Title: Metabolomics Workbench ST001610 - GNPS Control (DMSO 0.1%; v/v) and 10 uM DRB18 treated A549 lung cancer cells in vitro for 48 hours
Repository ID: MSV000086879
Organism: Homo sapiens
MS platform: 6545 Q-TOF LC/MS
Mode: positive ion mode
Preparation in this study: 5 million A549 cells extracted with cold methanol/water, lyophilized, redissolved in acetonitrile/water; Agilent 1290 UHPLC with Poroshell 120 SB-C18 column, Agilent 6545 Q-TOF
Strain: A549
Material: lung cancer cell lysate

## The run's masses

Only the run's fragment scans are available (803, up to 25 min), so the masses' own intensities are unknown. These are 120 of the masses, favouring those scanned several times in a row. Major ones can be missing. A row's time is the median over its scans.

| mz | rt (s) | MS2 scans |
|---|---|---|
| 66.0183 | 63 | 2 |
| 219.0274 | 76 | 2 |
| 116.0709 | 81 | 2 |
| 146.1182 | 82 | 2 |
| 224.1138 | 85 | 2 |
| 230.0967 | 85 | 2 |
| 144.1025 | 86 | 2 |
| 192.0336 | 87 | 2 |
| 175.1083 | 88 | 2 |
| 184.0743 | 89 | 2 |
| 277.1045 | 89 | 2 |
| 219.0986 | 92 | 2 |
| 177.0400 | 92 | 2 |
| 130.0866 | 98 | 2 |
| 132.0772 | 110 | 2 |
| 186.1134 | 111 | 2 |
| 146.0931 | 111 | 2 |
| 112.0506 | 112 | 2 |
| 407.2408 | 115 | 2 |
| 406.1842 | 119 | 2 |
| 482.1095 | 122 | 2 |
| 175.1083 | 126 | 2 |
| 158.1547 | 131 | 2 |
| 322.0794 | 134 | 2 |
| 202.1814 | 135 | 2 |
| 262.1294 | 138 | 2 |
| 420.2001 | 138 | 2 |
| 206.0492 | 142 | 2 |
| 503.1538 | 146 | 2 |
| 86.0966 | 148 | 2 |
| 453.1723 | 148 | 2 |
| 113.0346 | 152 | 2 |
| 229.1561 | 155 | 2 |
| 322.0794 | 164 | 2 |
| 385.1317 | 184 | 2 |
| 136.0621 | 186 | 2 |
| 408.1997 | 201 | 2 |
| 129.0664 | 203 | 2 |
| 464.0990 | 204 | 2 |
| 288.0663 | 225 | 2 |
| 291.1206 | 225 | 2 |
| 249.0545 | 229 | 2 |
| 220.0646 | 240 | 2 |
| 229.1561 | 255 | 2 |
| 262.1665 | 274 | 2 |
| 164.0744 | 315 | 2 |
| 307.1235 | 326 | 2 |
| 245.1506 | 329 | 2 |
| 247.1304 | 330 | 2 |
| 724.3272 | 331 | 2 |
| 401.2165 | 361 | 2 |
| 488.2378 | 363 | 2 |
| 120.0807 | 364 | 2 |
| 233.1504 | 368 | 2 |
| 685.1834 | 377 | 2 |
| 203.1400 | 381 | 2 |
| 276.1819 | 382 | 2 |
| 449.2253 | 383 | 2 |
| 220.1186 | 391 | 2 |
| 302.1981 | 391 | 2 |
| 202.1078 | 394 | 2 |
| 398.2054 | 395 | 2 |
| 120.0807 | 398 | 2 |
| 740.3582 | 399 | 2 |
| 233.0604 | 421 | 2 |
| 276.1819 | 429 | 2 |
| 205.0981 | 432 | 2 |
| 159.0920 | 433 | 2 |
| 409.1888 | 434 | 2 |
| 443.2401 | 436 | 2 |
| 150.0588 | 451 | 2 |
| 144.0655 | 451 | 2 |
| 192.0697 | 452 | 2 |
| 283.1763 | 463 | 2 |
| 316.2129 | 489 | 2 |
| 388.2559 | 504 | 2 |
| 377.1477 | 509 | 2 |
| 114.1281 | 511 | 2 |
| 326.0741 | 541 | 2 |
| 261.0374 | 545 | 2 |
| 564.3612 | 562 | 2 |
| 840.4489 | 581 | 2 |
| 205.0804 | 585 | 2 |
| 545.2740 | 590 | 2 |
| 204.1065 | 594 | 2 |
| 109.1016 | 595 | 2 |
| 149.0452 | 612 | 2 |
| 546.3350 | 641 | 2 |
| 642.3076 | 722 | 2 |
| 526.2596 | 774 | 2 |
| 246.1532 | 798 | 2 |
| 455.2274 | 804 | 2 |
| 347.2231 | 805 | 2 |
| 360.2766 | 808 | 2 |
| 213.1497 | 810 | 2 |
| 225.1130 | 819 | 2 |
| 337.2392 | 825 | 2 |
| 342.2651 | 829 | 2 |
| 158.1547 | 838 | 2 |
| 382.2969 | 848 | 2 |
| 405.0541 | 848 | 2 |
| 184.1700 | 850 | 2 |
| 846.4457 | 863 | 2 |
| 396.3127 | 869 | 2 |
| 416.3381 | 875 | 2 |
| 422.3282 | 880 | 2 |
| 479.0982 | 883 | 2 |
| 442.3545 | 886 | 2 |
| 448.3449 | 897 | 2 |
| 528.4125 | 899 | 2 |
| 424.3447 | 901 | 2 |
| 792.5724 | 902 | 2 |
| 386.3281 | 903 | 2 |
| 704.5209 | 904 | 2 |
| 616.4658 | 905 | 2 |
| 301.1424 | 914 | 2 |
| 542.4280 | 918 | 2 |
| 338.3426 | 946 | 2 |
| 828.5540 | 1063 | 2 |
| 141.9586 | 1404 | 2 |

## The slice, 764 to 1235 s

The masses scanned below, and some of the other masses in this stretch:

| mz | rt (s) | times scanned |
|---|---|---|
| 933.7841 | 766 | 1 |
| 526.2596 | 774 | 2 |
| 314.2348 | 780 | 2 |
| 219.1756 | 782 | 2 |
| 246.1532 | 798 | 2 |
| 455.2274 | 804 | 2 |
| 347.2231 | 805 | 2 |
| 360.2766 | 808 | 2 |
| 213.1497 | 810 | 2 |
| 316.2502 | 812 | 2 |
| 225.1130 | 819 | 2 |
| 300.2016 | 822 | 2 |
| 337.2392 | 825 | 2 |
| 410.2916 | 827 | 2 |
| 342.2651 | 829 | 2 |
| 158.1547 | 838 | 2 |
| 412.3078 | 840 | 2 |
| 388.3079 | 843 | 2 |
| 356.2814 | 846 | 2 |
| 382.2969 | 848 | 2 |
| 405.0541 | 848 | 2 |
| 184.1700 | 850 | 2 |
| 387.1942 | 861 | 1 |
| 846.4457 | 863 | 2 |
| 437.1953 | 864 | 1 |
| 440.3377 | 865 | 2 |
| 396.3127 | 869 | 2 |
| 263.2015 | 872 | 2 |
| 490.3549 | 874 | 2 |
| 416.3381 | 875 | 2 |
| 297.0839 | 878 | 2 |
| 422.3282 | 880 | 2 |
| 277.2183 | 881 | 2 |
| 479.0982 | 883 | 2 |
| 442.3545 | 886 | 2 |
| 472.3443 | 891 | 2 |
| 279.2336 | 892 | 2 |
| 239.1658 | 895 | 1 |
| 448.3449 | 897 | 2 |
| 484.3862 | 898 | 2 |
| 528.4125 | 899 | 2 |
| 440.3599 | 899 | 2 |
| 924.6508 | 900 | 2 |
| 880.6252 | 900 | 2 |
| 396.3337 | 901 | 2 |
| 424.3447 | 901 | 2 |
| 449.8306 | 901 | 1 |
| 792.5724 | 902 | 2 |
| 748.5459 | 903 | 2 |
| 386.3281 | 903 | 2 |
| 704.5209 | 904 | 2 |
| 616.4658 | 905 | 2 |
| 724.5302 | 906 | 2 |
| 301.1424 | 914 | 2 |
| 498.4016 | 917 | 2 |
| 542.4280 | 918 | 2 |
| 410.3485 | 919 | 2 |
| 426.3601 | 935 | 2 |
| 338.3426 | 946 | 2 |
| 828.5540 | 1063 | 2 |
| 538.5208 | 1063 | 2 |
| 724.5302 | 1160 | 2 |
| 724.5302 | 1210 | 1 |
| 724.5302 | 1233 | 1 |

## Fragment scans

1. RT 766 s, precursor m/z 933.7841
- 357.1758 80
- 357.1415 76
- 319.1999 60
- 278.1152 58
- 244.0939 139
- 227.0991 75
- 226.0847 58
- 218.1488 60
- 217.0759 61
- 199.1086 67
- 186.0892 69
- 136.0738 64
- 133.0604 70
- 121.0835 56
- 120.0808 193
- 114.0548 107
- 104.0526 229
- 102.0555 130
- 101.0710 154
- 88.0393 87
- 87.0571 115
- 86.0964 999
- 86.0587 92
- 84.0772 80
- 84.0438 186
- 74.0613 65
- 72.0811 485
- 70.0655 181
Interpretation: Small ions: 120.0808 C8H10N+, 114.0548 C5H8NO2+, 102.0555 C4H8NO2+, 101.0710 C4H9N2O+, 88.0393 C3H6NO2+, 86.0964 C5H12N+, 84.0438 C4H6NO+, 72.0811 C4H10N+, 70.0655 C4H8N+.

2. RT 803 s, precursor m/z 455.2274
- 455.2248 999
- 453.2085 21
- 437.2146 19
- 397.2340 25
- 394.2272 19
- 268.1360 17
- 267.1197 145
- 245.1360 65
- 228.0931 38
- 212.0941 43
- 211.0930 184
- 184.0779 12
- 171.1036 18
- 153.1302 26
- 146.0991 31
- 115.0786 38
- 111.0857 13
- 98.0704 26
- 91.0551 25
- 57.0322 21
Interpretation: Best ion formula, uncertain: C21H36NaO9+.
Annotated peaks:
  211.0930 C9H16NaO4+
  228.0931 C18H12+•
  245.1360 C10H22NaO5+
  267.1197 C12H20NaO5+
  437.2146 C21H34NaO8+
  455.2248 C21H36NaO9+ precursor

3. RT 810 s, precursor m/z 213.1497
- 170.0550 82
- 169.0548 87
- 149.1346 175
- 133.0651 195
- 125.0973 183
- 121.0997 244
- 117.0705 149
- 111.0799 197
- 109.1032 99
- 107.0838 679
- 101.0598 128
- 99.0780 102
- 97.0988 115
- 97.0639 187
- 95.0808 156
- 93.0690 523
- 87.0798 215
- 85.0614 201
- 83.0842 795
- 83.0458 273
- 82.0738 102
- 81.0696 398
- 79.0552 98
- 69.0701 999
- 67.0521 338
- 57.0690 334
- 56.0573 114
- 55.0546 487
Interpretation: Likely Dodecanedioic acid, O=C(O)CCCCCCCCCCC(=O)O or a close isomer (C12H22O4, [M+H-H2O]+).
Annotated peaks:
  55.0546 C4H7+
  57.0690 C4H9+
  69.0701 C5H9+
  81.0696 C6H9+
  87.0798 C5H11O+
  93.0690 C7H9+
  97.0639 C6H9O+
  101.0598 C5H9O2+
  111.0799 C7H11O+
  117.0705 C9H9+
  133.0651 C9H9O+

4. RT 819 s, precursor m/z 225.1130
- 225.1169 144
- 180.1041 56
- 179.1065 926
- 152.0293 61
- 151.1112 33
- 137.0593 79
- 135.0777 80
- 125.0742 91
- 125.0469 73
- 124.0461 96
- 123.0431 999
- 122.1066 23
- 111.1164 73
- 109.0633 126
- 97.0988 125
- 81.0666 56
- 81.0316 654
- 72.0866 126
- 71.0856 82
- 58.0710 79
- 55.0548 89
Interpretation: Best ion formula, uncertain: C12H17O4+. The call may need more than this one scan.
Annotated peaks:
  55.0548 C4H7+
  71.0856 C5H11+
  111.1164 C8H15+
  123.0431 C7H7O2+
  137.0593 C8H9O2+
  179.1065 C11H15O2+

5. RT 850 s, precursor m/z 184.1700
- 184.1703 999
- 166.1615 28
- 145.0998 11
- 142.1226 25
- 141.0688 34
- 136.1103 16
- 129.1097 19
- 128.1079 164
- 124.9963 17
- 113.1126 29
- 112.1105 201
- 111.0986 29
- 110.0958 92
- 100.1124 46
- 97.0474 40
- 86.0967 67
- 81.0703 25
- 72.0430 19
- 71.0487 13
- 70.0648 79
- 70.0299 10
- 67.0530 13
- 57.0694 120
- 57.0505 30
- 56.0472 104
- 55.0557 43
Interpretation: Best ion formula, uncertain: C11H22NO+. The call may need more than this one scan.

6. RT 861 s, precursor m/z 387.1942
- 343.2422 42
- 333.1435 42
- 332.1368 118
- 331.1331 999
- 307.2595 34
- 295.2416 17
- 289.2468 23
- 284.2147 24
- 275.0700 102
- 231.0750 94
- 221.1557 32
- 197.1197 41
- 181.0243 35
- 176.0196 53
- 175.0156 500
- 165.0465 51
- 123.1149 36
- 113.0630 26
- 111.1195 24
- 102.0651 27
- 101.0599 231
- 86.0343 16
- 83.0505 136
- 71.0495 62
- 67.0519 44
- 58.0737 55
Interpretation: Small ions: 101.0599 C5H9O2+, 71.0495 C4H7O+.

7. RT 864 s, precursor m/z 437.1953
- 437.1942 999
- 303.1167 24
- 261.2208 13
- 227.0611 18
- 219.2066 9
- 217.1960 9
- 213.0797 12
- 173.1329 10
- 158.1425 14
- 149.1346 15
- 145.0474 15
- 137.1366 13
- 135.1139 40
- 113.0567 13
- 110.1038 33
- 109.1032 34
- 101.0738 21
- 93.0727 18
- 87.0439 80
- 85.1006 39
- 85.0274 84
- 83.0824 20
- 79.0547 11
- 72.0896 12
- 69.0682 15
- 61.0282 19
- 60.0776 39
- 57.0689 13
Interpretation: Best ion formula, uncertain: C24H30NaO6+.
Annotated peaks:
  57.0689 C4H9+
  61.0282 C2H5O2+
  79.0547 C6H7+
  85.0274 C4H5O2+
  85.1006 C6H13+
  87.0439 C4H7O2+
  113.0567 C4H10NaO2+
  145.0474 C4H10NaO4+
  173.1329 C13H17+
  217.1960 C16H25+
  437.1942 C24H30NaO6+ precursor

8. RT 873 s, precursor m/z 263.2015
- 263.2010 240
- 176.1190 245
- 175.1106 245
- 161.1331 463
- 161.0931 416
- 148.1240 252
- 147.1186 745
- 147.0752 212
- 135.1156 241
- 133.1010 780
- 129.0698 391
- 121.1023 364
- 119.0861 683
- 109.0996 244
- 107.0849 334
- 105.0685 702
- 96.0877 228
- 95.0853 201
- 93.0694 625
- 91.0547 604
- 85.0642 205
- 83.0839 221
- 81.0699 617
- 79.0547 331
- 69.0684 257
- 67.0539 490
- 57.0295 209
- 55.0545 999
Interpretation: Ion formula C17H27O2+; adduct and structure open. A better scan would help confirm this.
Annotated peaks:
  55.0545 C4H7+
  67.0539 C5H7+
  79.0547 C6H7+
  81.0699 C6H9+
  85.0642 C5H9O+
  91.0547 C7H7+
  93.0694 C7H9+
  95.0853 C7H11+
  107.0849 C8H11+
  119.0861 C9H11+
  129.0698 C10H9+
  133.1010 C10H13+
  161.1331 C12H17+
  175.1106 C12H15O+
  176.1190 C12H16O+•
  263.2010 C17H27O2+ precursor

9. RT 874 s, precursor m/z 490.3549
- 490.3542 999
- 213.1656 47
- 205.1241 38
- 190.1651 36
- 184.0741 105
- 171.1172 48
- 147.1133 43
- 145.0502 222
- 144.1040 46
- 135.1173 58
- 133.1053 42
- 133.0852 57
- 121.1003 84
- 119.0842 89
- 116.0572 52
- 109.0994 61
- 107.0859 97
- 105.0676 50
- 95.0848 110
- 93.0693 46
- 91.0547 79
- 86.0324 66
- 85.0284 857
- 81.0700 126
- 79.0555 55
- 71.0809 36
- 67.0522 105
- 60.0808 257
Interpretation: Tentatively the lipid CAR 22:5;O (C29H47NO5, [M+H]+).
Annotated peaks:
  60.0808 C3H10N+
  81.0700 C6H9+
  85.0284 C4H5O2+
  91.0547 C7H7+
  93.0693 C7H9+
  95.0848 C7H11+
  107.0859 C8H11+
  121.1003 C9H13+
  135.1173 C10H15+
  145.0502 C6H9O4+
  171.1172 C13H15+
  490.3542 C29H48NO5+ precursor

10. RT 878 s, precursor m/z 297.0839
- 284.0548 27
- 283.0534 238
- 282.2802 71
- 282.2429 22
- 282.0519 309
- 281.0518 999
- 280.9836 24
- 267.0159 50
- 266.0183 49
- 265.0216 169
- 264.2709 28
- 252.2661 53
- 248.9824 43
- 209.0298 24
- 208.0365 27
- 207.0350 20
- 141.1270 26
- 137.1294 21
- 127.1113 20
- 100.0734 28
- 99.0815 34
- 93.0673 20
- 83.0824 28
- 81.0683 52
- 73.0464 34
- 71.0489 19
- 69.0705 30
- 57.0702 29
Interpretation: Reads as siloxane background ion. A better scan would help confirm this.

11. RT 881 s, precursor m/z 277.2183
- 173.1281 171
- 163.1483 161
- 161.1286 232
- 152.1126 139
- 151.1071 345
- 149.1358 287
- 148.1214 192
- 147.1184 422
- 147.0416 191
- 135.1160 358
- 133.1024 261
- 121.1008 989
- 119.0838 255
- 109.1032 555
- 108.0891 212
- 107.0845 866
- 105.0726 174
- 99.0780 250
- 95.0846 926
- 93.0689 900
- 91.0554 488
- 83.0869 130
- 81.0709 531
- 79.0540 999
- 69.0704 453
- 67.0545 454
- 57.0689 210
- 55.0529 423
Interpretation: Ion formula C18H29O2+; adduct and structure open. A better scan would help confirm this.
Annotated peaks:
  57.0689 C4H9+
  67.0545 C5H7+
  69.0704 C5H9+
  79.0540 C6H7+
  93.0689 C7H9+
  95.0846 C7H11+
  107.0845 C8H11+
  121.1008 C9H13+
  135.1160 C10H15+
  163.1483 C12H19+

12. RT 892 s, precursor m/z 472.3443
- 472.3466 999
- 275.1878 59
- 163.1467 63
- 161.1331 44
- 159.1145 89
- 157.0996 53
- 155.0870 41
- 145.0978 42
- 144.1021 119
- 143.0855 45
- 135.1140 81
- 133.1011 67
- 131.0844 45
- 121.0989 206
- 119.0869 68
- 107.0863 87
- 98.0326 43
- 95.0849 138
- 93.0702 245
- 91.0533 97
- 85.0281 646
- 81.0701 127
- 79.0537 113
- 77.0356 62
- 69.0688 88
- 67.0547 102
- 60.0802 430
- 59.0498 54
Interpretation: Candidate ion formulas, none certain: C29H46NO4+ 0.77. If C29H46NO4+: assigned product ions: 161.1331 C12H17+, 144.1021 C7H14NO2+, 143.0855 C11H11+, 133.1011 C10H13+, 131.0844 C10H11+, 107.0863 C8H11+, 95.0849 C7H11+, 93.0702 C7H9+, 91.0533 C7H7+, 85.0281 C4H5O2+, 81.0701 C6H9+, 79.0537 C6H7+, 67.0547 C5H7+, 60.0802 C3H10N+, 59.0498 C3H7O+. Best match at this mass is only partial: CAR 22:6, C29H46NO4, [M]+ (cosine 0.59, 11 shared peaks).

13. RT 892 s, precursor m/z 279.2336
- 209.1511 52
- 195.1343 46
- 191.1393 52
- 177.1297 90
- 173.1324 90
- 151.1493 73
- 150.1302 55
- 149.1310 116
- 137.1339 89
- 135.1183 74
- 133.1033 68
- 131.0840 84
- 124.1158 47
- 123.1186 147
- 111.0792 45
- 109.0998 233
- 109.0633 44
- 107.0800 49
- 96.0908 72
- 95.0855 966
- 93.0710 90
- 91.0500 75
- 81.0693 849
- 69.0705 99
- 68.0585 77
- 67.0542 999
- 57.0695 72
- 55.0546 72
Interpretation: Ion formula C18H31O2+; adduct and structure open. Class: Fatty Acyls. A better scan would help confirm this.
Annotated peaks:
  55.0546 C4H7+
  57.0695 C4H9+
  67.0542 C5H7+
  69.0705 C5H9+
  81.0693 C6H9+
  95.0855 C7H11+

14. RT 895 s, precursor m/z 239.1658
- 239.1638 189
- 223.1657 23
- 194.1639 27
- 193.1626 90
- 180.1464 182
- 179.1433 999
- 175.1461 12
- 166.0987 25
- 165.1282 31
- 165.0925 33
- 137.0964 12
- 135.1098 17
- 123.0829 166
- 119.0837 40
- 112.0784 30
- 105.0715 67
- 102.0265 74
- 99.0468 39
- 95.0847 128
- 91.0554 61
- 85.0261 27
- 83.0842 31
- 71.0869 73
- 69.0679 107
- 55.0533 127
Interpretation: Best ion formula, uncertain: C14H23O3+.
Annotated peaks:
  55.0533 C4H7+
  95.0847 C7H11+
  179.1433 C12H19O+
  239.1638 C14H23O3+ precursor
Structure candidates for C14H22O3 [M+H]+, most likely first:
  0.08 methyl 2-methyl-4-oxo-6-pentylcyclohex-2-ene-1-carboxylate, CCCCCC1CC(=O)C=C(C)C1C(=O)OC
  0.05 methyl 2-(3-butyl-2-oxocyclohex-3-en-1-yl)propanoate, CCCCC1=CCCC(C(C)C(=O)OC)C1=O
  0.04 [(4Z,9E)-11-oxododeca-4,9-dien-4-yl] acetate, CCCC(=CCCCC=CC(C)=O)OC(C)=O
  0.83 none of these

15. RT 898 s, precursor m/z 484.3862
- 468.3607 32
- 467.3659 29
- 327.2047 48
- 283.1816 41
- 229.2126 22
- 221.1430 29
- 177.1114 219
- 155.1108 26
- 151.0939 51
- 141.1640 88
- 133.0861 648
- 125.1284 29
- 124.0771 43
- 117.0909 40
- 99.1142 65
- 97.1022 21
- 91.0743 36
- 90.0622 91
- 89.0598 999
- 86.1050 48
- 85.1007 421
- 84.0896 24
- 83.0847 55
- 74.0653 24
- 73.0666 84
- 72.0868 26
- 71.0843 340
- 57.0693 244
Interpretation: [M+NH4]+ of C24H50O8; a weak lead is CCCCCCCCCCOCCOCCOCCOCCOCCOCCOCCO or something close to it. Class: Organooxygen compounds.
Annotated peaks:
  57.0693 C4H9+
  83.0847 C6H11+
  85.1007 C6H13+
  89.0598 C4H9O2+
  133.0861 C6H13O3+
  141.1640 C10H21+
  177.1114 C8H17O4+

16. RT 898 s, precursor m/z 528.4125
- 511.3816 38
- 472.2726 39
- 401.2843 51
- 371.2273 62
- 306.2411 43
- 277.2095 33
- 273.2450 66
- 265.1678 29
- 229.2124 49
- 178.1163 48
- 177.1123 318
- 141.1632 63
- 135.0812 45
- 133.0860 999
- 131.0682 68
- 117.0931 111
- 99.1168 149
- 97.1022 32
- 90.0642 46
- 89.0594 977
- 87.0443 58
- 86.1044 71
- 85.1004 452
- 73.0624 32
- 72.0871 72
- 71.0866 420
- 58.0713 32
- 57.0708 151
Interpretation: [M+NH4]+ of C26H54O9; a weak lead is CCCCCCCCCCOCCOCCOCCOCCOCCOCCOCCOCCO or something close to it. Class: Organooxygen compounds.
Annotated peaks:
  57.0708 C4H9+
  85.1004 C6H13+
  87.0443 C4H7O2+
  89.0594 C4H9O2+
  99.1168 C7H15+
  133.0860 C6H13O3+
  135.0812 C9H11O+
  141.1632 C10H21+
  177.1123 C8H17O4+
  371.2273 C16H35O9+

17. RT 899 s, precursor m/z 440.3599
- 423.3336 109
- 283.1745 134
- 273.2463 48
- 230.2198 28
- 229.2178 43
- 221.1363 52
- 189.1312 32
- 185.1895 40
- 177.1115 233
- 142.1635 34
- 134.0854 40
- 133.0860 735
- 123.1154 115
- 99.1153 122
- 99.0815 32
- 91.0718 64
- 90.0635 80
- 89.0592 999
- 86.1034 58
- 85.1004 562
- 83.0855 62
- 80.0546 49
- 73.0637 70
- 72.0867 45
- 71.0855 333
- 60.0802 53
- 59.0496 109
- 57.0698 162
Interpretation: [M+NH4]+ of C22H46O7; a weak lead is CCCCCCCCCCOCCOCCOCCOCCOCCOCCO or something close to it. Class: Organooxygen compounds.
Annotated peaks:
  57.0698 C4H9+
  59.0496 C3H7O+
  71.0855 C5H11+
  73.0637 C4H9O+
  83.0855 C6H11+
  85.1004 C6H13+
  89.0592 C4H9O2+
  133.0860 C6H13O3+
  177.1115 C8H17O4+
  283.1745 C12H27O7+
  423.3336 C22H47O7+

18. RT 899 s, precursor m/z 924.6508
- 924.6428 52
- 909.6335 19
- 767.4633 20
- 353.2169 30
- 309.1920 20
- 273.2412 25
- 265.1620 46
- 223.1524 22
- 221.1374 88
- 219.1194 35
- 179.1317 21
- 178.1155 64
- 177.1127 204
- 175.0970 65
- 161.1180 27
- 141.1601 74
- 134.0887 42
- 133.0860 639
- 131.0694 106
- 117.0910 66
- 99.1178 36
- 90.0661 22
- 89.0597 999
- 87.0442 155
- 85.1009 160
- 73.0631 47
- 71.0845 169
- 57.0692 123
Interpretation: [M+NH4]+ of C44H90O18; a weak lead is CCCCCCCCCCOCCOCCOCCOCCOCCOCCOCCOCCOCCOCCOCCOCCOCCOCCOCCOCCOCCO or something close to it.
Annotated peaks:
  57.0692 C4H9+
  71.0845 C5H11+
  85.1009 C6H13+
  87.0442 C4H7O2+
  89.0597 C4H9O2+
  117.0910 C6H13O2+
  131.0694 C6H11O3+
  133.0860 C6H13O3+
  175.0970 C8H15O4+
  177.1127 C8H17O4+
  221.1374 C10H21O5+
  924.6428 C44H94NO18+ precursor
Structure candidates for C44H90O18 [M+NH4]+, most likely first:
  0.41 CCCCCCCCCCOCCOCCOCCOCCOCCOCCOCCOCCOCCOCCOCCOCCOCCOCCOCCOCCOCCO
  0.59 none of these

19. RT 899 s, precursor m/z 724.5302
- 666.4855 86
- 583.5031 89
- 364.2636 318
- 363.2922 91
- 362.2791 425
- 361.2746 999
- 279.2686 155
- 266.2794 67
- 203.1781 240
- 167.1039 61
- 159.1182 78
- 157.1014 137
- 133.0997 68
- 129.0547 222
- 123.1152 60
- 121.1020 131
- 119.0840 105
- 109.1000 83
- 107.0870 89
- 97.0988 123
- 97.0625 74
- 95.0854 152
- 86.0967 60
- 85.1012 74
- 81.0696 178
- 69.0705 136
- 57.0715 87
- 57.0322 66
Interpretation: Tentatively the lipid PE O-36:5 (C41H74NO7P, [M+H]+).
Annotated peaks:
  69.0705 C5H9+
  81.0696 C6H9+
  85.1012 C6H13+
  86.0967 C5H12N+
  95.0854 C7H11+
  121.1020 C9H13+
  129.0547 C6H9O3+
  157.1014 C12H13+
  203.1781 C15H23+
  279.2686 C19H35O+
  361.2746 C23H37O3+
  364.2636 C25H34NO+
  666.4855 C38H69NO6P+

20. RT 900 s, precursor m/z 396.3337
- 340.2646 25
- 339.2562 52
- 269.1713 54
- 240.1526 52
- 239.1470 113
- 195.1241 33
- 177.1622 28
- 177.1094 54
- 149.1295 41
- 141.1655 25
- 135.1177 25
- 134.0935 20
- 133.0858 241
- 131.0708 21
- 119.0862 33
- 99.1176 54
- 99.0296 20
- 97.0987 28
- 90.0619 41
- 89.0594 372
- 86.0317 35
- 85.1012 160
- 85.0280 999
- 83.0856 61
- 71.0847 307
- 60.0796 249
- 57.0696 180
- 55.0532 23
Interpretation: Small ions: 99.1176 C7H15+, 89.0594 C4H9O2+, 85.1012 C6H13+, 85.0280 C4H5O2+, 83.0856 C6H11+, 71.0847 C5H11+, 57.0696 C4H9+.

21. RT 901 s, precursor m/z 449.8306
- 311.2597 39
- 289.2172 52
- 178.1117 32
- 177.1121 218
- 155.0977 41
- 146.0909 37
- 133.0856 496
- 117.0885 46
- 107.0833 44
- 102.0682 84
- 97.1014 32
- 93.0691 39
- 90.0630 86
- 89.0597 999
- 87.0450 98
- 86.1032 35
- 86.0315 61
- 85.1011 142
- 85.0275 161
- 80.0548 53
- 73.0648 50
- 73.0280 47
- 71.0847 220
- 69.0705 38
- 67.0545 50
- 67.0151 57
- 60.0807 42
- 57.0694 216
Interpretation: Small ions: 89.0597 C4H9O2+, 87.0450 C4H7O2+, 85.1011 C6H13+, 85.0275 C4H5O2+, 71.0847 C5H11+, 67.0545 C5H7+, 57.0694 C4H9+.

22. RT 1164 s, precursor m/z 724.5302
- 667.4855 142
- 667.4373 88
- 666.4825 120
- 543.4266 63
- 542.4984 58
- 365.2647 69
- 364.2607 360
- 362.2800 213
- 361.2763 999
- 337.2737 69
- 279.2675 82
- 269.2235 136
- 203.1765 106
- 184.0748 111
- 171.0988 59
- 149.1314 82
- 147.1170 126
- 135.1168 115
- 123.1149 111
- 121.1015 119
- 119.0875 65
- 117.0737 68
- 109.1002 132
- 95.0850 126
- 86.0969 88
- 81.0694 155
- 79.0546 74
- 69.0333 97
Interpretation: Ion C41H75NO7P+, likely [M+H]+ of C41H74NO7P; structure open. Class: Glycerophospholipids.
Annotated peaks:
  69.0333 C4H5O+
  79.0546 C6H7+
  81.0694 C6H9+
  86.0969 C5H12N+
  95.0850 C7H11+
  109.1002 C8H13+
  121.1015 C9H13+
  135.1168 C10H15+
  147.1170 C11H15+
  149.1314 C11H17+
  184.0748 C12H10NO+
  279.2675 C19H35O+
  337.2737 C21H37O3+
  361.2763 C26H35N+•
  666.4825 C38H69NO6P+

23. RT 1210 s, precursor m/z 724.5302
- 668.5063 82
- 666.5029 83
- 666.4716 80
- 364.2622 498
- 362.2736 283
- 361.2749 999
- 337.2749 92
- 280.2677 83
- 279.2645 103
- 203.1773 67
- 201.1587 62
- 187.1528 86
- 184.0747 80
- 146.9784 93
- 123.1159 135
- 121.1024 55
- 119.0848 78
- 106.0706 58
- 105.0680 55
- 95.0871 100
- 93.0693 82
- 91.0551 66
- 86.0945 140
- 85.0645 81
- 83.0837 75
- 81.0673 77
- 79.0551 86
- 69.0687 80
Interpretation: Ion C41H75NO7P+, likely [M+H]+ of C41H74NO7P; structure open. Class: Glycerophospholipids.
Annotated peaks:
  79.0551 C6H7+
  85.0645 C5H9O+
  93.0693 C7H9+
  119.0848 C9H11+
  123.1159 C9H15+
  184.0747 C12H10NO+
  337.2749 C21H37O3+
  361.2749 C23H37O3+

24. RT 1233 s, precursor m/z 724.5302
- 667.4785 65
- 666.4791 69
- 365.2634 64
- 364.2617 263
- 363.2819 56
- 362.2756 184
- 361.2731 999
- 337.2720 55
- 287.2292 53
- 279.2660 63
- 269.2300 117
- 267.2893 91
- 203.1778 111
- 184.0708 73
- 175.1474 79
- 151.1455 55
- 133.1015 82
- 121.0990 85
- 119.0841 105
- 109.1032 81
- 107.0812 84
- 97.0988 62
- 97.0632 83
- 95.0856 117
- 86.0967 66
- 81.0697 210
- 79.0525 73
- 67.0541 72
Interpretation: Ion C41H75NO7P+, likely [M+H]+ of C41H74NO7P; structure open. Class: Glycerophospholipids.
Annotated peaks:
  67.0541 C5H7+
  81.0697 C6H9+
  86.0967 C5H12N+
  95.0856 C7H11+
  133.1015 C10H13+
  175.1474 C13H19+
  337.2720 C21H37O3+
  361.2731 C23H37O3+

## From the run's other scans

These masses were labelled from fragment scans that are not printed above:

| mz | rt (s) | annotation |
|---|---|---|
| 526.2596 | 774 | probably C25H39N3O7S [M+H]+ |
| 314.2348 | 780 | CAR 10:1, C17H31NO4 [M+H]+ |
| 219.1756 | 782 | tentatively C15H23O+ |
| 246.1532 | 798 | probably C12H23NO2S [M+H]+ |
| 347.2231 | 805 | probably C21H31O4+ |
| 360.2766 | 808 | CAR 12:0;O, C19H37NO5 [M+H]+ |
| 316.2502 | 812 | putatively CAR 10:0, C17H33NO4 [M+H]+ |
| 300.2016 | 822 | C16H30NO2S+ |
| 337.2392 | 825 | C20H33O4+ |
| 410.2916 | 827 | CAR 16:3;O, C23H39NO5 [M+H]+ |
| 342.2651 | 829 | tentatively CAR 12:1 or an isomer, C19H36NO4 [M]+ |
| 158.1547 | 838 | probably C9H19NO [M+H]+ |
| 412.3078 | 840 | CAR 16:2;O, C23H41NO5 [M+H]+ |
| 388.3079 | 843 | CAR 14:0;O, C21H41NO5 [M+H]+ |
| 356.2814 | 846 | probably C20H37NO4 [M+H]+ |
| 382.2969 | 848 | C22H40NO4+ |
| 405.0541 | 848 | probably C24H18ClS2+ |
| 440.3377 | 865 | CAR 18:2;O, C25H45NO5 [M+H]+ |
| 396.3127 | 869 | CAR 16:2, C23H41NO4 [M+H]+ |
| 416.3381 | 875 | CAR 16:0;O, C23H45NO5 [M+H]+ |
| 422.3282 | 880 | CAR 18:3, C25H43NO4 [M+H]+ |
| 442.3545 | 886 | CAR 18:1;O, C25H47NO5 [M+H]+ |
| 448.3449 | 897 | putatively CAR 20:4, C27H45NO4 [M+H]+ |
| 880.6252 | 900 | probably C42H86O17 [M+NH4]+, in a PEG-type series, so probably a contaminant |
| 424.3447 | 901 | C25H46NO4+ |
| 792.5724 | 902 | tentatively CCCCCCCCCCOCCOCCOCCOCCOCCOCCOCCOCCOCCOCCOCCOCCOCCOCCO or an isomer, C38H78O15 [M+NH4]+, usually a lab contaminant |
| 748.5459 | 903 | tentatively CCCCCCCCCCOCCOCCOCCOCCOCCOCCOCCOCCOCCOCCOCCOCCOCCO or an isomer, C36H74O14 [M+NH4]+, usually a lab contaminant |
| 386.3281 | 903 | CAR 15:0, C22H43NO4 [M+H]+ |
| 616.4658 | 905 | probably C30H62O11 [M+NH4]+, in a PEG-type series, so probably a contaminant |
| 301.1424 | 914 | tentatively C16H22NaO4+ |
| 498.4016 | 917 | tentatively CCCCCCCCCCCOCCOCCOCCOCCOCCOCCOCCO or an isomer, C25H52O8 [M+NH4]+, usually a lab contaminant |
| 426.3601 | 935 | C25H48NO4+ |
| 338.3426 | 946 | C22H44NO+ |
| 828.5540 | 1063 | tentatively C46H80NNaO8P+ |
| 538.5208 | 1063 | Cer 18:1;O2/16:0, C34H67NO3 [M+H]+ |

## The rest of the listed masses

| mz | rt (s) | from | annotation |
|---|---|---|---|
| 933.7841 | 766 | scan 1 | not assigned |
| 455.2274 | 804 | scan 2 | tentatively C21H36NaO9+ |
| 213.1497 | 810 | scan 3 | likely Dodecanedioic acid or an isomer, C12H22O4 [M+H-H2O]+ |
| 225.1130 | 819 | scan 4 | tentatively C12H17O4+ |
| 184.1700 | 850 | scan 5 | tentatively C11H22NO+ |
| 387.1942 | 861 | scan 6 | not assigned |
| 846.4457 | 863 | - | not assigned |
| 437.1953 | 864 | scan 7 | tentatively C24H30NaO6+ |
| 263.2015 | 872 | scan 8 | probably C17H27O2+ |
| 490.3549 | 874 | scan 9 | tentatively CAR 22:5;O, C29H47NO5 [M+H]+ |
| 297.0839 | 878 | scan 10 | probably a siloxane background ion |
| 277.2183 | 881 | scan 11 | probably C18H29O2+ |
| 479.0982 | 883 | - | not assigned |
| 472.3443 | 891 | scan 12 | not assigned |
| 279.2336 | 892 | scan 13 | probably C18H31O2+ |
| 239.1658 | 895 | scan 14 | tentatively C14H23O3+ |
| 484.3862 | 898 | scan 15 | tentatively CCCCCCCCCCOCCOCCOCCOCCOCCOCCOCCO or an isomer, C24H50O8 [M+NH4]+, usually a lab contaminant |
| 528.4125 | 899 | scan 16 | tentatively CCCCCCCCCCOCCOCCOCCOCCOCCOCCOCCOCCO or an isomer, C26H54O9 [M+NH4]+, usually a lab contaminant |
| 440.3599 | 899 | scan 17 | tentatively CCCCCCCCCCOCCOCCOCCOCCOCCOCCO or an isomer, C22H46O7 [M+NH4]+, usually a lab contaminant |
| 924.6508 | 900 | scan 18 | tentatively CCCCCCCCCCOCCOCCOCCOCCOCCOCCOCCOCCOCCOCCOCCOCCOCCOCCOCCOCCOCCO or an isomer, C44H90O18 [M+NH4]+, usually a lab contaminant |
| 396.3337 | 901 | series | likely an ethoxylated polymer, in a series 44.026 Da apart in neutral mass |
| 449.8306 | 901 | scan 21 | not assigned |
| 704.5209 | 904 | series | likely an ethoxylated polymer, in a series 44.026 Da apart in neutral mass |
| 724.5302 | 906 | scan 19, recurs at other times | tentatively PE O-36:5, C41H74NO7P [M+H]+ (perhaps background, or a peak's tail) |
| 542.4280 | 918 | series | likely an ethoxylated polymer, in a series 44.026 Da apart in neutral mass |
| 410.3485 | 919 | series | likely an ethoxylated polymer, in a series 44.026 Da apart in neutral mass |
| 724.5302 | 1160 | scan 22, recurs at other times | probably C41H74NO7P [M+H]+ (perhaps background, or a peak's tail) |
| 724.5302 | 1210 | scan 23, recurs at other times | probably C41H74NO7P [M+H]+ (perhaps background, or a peak's tail) |
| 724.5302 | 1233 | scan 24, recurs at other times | probably C41H74NO7P [M+H]+ (perhaps background, or a peak's tail) |